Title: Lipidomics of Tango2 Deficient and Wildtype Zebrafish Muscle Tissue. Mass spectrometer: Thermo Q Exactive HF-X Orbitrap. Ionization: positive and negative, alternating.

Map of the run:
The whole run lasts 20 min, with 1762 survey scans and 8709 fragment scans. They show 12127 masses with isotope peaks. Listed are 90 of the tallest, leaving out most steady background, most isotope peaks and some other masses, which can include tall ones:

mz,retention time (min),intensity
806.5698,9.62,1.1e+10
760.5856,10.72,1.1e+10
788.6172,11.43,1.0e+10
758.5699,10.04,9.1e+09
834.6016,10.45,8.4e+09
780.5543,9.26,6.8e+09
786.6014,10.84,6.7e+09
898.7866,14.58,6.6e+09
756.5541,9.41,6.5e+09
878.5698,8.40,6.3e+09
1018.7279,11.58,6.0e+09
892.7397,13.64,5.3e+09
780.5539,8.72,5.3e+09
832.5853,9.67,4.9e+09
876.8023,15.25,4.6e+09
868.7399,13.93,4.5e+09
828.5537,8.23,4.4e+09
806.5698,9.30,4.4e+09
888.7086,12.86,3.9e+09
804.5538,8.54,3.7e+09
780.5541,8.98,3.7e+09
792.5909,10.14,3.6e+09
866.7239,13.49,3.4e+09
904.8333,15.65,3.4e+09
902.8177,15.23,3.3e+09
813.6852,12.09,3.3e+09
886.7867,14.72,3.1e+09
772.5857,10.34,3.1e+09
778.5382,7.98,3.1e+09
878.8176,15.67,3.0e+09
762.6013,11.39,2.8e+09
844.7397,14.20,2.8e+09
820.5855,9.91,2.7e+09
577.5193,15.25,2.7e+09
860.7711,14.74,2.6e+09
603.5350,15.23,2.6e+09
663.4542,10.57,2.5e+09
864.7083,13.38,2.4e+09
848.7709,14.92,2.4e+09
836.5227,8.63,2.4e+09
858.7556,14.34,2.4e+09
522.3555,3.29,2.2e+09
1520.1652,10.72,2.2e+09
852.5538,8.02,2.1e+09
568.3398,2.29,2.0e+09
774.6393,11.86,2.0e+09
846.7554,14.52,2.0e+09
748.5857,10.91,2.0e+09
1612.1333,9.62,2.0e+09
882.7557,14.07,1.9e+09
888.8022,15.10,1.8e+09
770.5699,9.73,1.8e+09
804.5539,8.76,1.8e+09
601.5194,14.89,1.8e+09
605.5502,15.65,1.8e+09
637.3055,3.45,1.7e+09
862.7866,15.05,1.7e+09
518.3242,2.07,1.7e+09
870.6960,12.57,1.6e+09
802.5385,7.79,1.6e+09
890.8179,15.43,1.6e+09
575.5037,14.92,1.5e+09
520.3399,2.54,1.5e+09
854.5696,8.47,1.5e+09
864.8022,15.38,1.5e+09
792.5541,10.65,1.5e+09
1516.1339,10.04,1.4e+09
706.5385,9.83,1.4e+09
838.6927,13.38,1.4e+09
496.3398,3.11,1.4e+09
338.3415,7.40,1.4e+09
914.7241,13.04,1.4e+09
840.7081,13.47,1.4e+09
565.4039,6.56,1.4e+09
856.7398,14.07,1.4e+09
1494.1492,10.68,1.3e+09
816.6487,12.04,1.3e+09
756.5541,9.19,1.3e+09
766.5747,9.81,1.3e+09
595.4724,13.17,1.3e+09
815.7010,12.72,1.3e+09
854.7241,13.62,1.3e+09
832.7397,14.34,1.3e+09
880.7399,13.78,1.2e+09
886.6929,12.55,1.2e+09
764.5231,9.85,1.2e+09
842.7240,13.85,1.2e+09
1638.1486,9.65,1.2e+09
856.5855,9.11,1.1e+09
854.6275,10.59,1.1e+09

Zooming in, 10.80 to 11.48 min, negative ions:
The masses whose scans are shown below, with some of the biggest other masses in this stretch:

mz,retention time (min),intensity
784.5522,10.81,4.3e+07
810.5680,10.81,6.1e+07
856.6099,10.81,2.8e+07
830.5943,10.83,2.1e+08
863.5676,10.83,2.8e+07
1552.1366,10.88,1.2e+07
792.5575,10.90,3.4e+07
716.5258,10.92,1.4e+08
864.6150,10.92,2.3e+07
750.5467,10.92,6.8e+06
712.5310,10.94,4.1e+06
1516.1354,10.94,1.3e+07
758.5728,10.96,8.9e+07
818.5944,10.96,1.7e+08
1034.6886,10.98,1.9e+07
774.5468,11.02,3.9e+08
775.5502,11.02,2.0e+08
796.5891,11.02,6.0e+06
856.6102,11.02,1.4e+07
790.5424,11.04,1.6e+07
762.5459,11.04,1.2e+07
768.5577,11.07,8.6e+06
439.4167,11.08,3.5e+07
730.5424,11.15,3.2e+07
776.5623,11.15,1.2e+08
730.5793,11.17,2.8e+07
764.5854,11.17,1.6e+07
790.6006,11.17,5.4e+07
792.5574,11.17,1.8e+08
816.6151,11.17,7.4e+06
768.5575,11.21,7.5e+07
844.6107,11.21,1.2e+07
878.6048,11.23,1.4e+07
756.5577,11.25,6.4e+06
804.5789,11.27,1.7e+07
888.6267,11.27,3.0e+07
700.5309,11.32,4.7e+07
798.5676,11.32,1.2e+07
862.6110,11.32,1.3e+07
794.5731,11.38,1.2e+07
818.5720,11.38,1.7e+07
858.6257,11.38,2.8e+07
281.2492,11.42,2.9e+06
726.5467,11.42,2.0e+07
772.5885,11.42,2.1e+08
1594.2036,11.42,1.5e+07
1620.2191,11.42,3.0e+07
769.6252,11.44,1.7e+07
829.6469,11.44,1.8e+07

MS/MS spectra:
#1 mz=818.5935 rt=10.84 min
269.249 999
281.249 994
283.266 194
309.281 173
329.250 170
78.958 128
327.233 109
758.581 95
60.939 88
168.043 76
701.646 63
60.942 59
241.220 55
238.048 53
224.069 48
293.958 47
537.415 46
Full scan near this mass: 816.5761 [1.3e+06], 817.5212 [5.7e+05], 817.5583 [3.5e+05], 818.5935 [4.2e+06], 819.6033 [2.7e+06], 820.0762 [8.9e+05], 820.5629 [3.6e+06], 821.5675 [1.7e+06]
A weak lead: PC 34:1, C42H82NO8P, [M+CH3COO]-. Another ion of the same compound would help confirm this. Confidence 0.67.
Peak formulas, by exact mass:
168.043 C4H11NO4P-
269.249 C17H33O2-
281.249 C18H33O2-
283.266 C18H35O2-
309.281 C20H37O2-
329.250 C22H33O2-

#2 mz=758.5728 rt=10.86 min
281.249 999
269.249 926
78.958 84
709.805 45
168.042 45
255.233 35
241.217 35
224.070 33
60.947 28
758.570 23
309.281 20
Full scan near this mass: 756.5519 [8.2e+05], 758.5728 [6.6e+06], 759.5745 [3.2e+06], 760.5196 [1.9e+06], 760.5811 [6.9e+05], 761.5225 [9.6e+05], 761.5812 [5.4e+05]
Comes out with scan 1, and the two masses fit one molecule, C42H82NO8P, as [M+CH3COO]- there and [M-H]- here. So this ion is probably C42H81NO8P-.
Peak formulas, by exact mass:
269.249 C17H33O2-
281.249 C18H33O2-
758.570 C42H81NO8P- (precursor)

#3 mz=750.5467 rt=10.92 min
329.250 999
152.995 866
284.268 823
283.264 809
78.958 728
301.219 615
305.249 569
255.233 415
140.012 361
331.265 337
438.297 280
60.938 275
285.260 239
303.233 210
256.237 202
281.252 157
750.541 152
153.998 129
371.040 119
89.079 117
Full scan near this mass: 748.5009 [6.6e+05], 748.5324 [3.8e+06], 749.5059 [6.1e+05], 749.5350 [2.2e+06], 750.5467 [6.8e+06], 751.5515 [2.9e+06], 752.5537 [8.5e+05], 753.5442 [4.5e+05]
C43H77NO7P-; most likely C43H78NO7P as [M-H]-. No structure assigned.

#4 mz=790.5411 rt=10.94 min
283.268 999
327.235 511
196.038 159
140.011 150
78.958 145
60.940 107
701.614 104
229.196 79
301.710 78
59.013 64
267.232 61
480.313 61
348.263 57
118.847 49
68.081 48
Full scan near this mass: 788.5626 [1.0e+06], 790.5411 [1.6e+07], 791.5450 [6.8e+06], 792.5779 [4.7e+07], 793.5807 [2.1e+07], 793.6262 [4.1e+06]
The ion is C45H77NO8P-. A better scan would help confirm this. Some main peaks are unassigned, so the spectrum may be mixed.

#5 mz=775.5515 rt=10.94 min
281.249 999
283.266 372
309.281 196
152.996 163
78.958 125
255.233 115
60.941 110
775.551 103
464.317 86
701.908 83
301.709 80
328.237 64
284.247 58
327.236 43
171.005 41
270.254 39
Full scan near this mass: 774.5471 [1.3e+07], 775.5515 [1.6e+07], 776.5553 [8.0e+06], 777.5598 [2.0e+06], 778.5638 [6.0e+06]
[M-H]- of PG 18:0_18:1, C42H81O10P (rule-based lipid annotation).
Peak formulas, by exact mass:
152.996 C3H6O5P-
255.233 C16H31O2-
281.249 C18H33O2-
283.266 C18H35O2-
309.281 C20H37O2-
775.551 C42H80O10P- (precursor)

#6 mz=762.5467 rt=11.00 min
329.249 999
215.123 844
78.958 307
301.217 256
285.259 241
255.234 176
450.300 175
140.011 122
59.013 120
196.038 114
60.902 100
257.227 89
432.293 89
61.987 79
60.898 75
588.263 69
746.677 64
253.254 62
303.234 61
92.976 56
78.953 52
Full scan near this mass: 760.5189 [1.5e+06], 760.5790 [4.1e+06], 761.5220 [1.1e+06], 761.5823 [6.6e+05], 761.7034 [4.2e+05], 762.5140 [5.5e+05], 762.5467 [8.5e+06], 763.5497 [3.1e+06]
Ion formula probably C44H77NO7P-.
Peak formulas, by exact mass:
92.976 CH2O3P-
196.038 C5H11NO5P-
253.254 C17H33O-
255.234 C16H31O2-
285.259 C21H33-
301.217 C20H29O2-
303.234 C20H31O2-
329.249 C22H33O2-
450.300 C22H45NO6P-

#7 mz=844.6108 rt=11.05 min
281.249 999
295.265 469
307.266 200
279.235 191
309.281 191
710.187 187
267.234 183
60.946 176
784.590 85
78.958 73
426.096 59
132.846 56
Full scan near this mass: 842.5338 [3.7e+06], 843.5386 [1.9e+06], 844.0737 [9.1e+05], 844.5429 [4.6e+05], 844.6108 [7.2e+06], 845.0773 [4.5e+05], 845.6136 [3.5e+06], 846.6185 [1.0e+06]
PC 37:2, C45H86NO8P, [M+HCOO]-; phosphatidylcholine by its class-specific fragments.
Peak formulas, by exact mass:
267.234 C17H31O2-
279.235 C18H31O2-
281.249 C18H33O2-
295.265 C19H35O2-
307.266 C20H35O2-
309.281 C20H37O2-
784.590 C44H83NO8P- loss of C2H4O2

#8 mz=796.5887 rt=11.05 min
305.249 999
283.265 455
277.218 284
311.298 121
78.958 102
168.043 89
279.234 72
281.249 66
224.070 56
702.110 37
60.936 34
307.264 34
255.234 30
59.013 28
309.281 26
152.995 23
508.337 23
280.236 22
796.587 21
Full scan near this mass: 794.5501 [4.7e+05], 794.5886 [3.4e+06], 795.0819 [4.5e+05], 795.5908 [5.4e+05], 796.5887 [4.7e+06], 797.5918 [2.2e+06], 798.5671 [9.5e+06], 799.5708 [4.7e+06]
C45H83NO8P-; most likely C45H84NO8P as [M-H]-. No structure assigned. Confidence 0.97. Class: Glycerophospholipids.
Peak formulas, by exact mass:
168.043 C4H11NO4P-
224.070 C7H15NO5P-
277.218 C18H29O2-
279.234 C18H31O2-
281.249 C18H33O2-
283.265 C18H35O2-
305.249 C20H33O2-
311.298 C20H39O2-
796.587 C45H83NO8P- (precursor)

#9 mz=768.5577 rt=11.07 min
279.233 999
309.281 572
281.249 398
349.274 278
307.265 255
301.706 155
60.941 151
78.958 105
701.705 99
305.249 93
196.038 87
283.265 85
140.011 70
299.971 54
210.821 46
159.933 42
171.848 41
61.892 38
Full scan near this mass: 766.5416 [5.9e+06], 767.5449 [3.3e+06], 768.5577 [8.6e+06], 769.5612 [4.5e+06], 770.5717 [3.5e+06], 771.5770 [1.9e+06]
Fragments are those of a phosphatidylethanolamine. Mass fits PE 38:3, C43H80NO8P, as [M-H]-.
Peak formulas, by exact mass:
196.038 C5H11NO5P-
279.233 C18H31O2-
281.249 C18H33O2-
283.265 C18H35O2-
305.249 C20H33O2-
307.265 C20H35O2-
309.281 C20H37O2-

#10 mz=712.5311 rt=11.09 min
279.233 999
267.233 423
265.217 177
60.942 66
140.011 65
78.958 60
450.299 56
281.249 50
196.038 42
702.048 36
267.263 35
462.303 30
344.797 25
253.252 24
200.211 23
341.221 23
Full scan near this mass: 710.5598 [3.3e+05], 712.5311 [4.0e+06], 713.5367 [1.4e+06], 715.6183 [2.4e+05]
Ion formula probably C40H75NO7P-.
Peak formulas, by exact mass:
267.233 C17H31O2-
279.233 C18H31O2-
281.249 C18H33O2-
450.299 C22H45NO6P-

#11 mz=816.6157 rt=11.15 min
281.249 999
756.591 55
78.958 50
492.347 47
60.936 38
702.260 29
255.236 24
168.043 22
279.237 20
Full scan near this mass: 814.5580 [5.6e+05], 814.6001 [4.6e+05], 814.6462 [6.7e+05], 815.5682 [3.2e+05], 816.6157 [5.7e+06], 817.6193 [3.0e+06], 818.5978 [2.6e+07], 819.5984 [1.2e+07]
C45H87NO9P-; most likely C44H86NO7P as [M+HCOO]-. No structure assigned. Confidence 0.95. Class: Glycerophospholipids.
Peak formulas, by exact mass:
281.249 C18H33O2-
492.347 C25H51NO6P-
756.591 C43H83NO7P- loss of C2H4O2

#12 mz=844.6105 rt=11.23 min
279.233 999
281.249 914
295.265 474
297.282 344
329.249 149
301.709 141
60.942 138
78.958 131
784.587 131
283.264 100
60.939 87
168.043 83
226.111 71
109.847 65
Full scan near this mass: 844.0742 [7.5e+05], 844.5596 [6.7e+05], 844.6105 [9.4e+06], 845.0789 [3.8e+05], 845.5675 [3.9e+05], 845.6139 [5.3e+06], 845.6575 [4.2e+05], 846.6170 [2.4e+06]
Fragments are those of a phosphatidylcholine. Mass fits PC 37:2, C45H86NO8P, as [M+HCOO]-.
Peak formulas, by exact mass:
279.233 C18H31O2-
281.249 C18H33O2-
283.264 C18H35O2-
295.265 C19H35O2-
297.282 C19H37O2-
329.249 C22H33O2-
784.587 C44H83NO8P- loss of C2H4O2

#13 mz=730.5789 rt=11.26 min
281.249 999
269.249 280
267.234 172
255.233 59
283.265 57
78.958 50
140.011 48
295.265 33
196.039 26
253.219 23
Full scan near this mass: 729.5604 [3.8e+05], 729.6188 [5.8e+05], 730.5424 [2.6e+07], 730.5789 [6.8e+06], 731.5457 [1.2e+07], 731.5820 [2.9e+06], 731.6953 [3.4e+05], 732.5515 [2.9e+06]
C41H81NO7P-; most likely C41H82NO7P as [M-H]-. No structure assigned. Confidence 0.95. Class: Glycerophospholipids.
Peak formulas, by exact mass:
255.233 C16H31O2-
267.234 C17H31O2-
269.249 C17H33O2-
281.249 C18H33O2-
283.265 C18H35O2-

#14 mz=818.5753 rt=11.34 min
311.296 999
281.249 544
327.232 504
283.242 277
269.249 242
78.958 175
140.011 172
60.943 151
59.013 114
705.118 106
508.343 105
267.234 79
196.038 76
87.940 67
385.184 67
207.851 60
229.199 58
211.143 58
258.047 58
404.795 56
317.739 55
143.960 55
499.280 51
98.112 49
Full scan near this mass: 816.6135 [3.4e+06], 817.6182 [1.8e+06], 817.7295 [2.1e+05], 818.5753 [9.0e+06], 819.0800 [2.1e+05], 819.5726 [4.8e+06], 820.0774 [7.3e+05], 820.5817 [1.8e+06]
Fragments are those of a phosphatidylethanolamine. Mass fits PE 20:0_22:6, C47H82NO8P, as [M-H]-.
Peak formulas, by exact mass:
140.011 C6H4O4-•
267.234 C17H31O2-
269.249 C17H33O2-
281.249 C18H33O2-
311.296 C20H39O2-
327.232 C15H36O5P-
385.184 C26H25O3-
508.343 C25H51NO7P-

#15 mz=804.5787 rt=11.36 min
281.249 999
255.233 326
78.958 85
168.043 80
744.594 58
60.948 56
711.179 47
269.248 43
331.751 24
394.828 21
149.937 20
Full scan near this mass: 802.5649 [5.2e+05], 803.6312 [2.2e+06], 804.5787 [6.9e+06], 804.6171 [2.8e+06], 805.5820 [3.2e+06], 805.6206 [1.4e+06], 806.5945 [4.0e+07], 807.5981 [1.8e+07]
The ion is C43H83NO10P-. Confidence 0.98. Class: Glycerophospholipids.
Peak formulas, by exact mass:
255.233 C16H31O2-
281.249 C18H33O2-

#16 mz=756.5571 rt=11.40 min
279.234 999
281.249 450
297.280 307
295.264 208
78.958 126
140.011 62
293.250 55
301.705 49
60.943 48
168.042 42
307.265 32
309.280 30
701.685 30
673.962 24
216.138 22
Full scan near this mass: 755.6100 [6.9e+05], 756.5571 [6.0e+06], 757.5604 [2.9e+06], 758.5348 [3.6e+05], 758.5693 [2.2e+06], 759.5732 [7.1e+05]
Lipid: PE 37:2 (C42H80NO8P, [M-H]-). Sum composition; the individual chains are not resolved.
Peak formulas, by exact mass:
279.234 C18H31O2-
281.249 C18H33O2-
293.250 C19H33O2-
295.264 C19H35O2-
297.280 C19H37O2-

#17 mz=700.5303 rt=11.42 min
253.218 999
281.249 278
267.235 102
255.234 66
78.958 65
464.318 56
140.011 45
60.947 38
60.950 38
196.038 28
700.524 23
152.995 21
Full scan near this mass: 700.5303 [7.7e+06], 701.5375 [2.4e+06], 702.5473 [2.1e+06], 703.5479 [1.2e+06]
C39H75NO7P-; most likely C39H76NO7P as [M-H]-. No structure assigned. Confidence 0.95.
Peak formulas, by exact mass:
253.218 C16H29O2-
255.234 C16H31O2-
267.235 C17H31O2-
281.249 C18H33O2-
464.318 C23H47NO6P-
700.524 C39H75NO7P- (precursor)

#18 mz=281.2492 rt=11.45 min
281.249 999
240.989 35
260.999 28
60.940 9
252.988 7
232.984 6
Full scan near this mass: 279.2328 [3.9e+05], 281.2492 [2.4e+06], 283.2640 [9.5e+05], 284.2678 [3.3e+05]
Ion formula probably C18H33O2-. Possibly formed in the source.

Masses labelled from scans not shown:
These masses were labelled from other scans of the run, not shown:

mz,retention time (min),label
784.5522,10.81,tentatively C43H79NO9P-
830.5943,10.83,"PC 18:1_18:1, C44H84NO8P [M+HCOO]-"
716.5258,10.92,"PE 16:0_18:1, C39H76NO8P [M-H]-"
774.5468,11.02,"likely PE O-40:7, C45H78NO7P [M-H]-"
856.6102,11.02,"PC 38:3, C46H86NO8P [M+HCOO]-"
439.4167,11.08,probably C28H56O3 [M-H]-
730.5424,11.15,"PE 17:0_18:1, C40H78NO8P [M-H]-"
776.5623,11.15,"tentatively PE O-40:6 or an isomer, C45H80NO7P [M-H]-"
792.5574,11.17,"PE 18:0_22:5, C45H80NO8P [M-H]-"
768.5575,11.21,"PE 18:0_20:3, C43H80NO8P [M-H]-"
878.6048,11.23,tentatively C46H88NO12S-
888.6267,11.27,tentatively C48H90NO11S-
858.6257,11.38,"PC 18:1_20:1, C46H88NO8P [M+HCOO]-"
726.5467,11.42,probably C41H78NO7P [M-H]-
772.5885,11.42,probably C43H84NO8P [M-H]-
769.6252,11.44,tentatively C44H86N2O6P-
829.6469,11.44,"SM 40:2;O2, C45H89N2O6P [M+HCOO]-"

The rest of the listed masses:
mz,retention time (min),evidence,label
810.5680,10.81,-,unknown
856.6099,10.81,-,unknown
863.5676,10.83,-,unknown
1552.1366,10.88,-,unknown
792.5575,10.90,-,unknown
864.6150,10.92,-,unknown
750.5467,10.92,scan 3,probably C43H78NO7P [M-H]-
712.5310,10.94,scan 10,tentatively C40H75NO7P-
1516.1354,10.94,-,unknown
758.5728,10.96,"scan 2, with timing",probably [M-H]- of the molecule that gives 818.5944 (tentatively PC 34:1)
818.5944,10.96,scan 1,"tentatively PC 34:1, C42H82NO8P [M+CH3COO]-"
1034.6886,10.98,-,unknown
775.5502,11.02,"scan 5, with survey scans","probably an isotope peak of 774.5468, and not the ion that its scan alone suggests"
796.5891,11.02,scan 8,probably C45H84NO8P [M-H]-
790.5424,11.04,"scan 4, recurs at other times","probably C45H77NO8P- (the spectrum may be mixed) (perhaps background, or a peak's tail)"
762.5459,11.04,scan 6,tentatively C44H77NO7P-
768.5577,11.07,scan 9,"PE 38:3, C43H80NO8P [M-H]-"
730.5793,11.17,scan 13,probably C41H82NO7P [M-H]-
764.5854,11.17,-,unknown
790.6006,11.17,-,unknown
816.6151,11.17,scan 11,probably C44H86NO7P [M+HCOO]-
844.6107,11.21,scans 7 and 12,"PC 37:2, C45H86NO8P [M+HCOO]-"
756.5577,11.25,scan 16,"PE 37:2, C42H80NO8P [M-H]-"
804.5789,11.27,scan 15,C43H83NO10P-
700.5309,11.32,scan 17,probably C39H76NO7P [M-H]-
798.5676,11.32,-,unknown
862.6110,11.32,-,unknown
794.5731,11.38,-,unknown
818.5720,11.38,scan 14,"PE 20:0_22:6, C47H82NO8P [M-H]-"
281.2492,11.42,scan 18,tentatively C18H33O2-
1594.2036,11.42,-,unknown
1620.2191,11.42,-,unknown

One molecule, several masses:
- At 10.96 min, 2 masses probably come from one molecule, tentatively PC 34:1 (C42H82NO8P): 818.5944 [M+CH3COO]- and 758.5728 [M-H]-.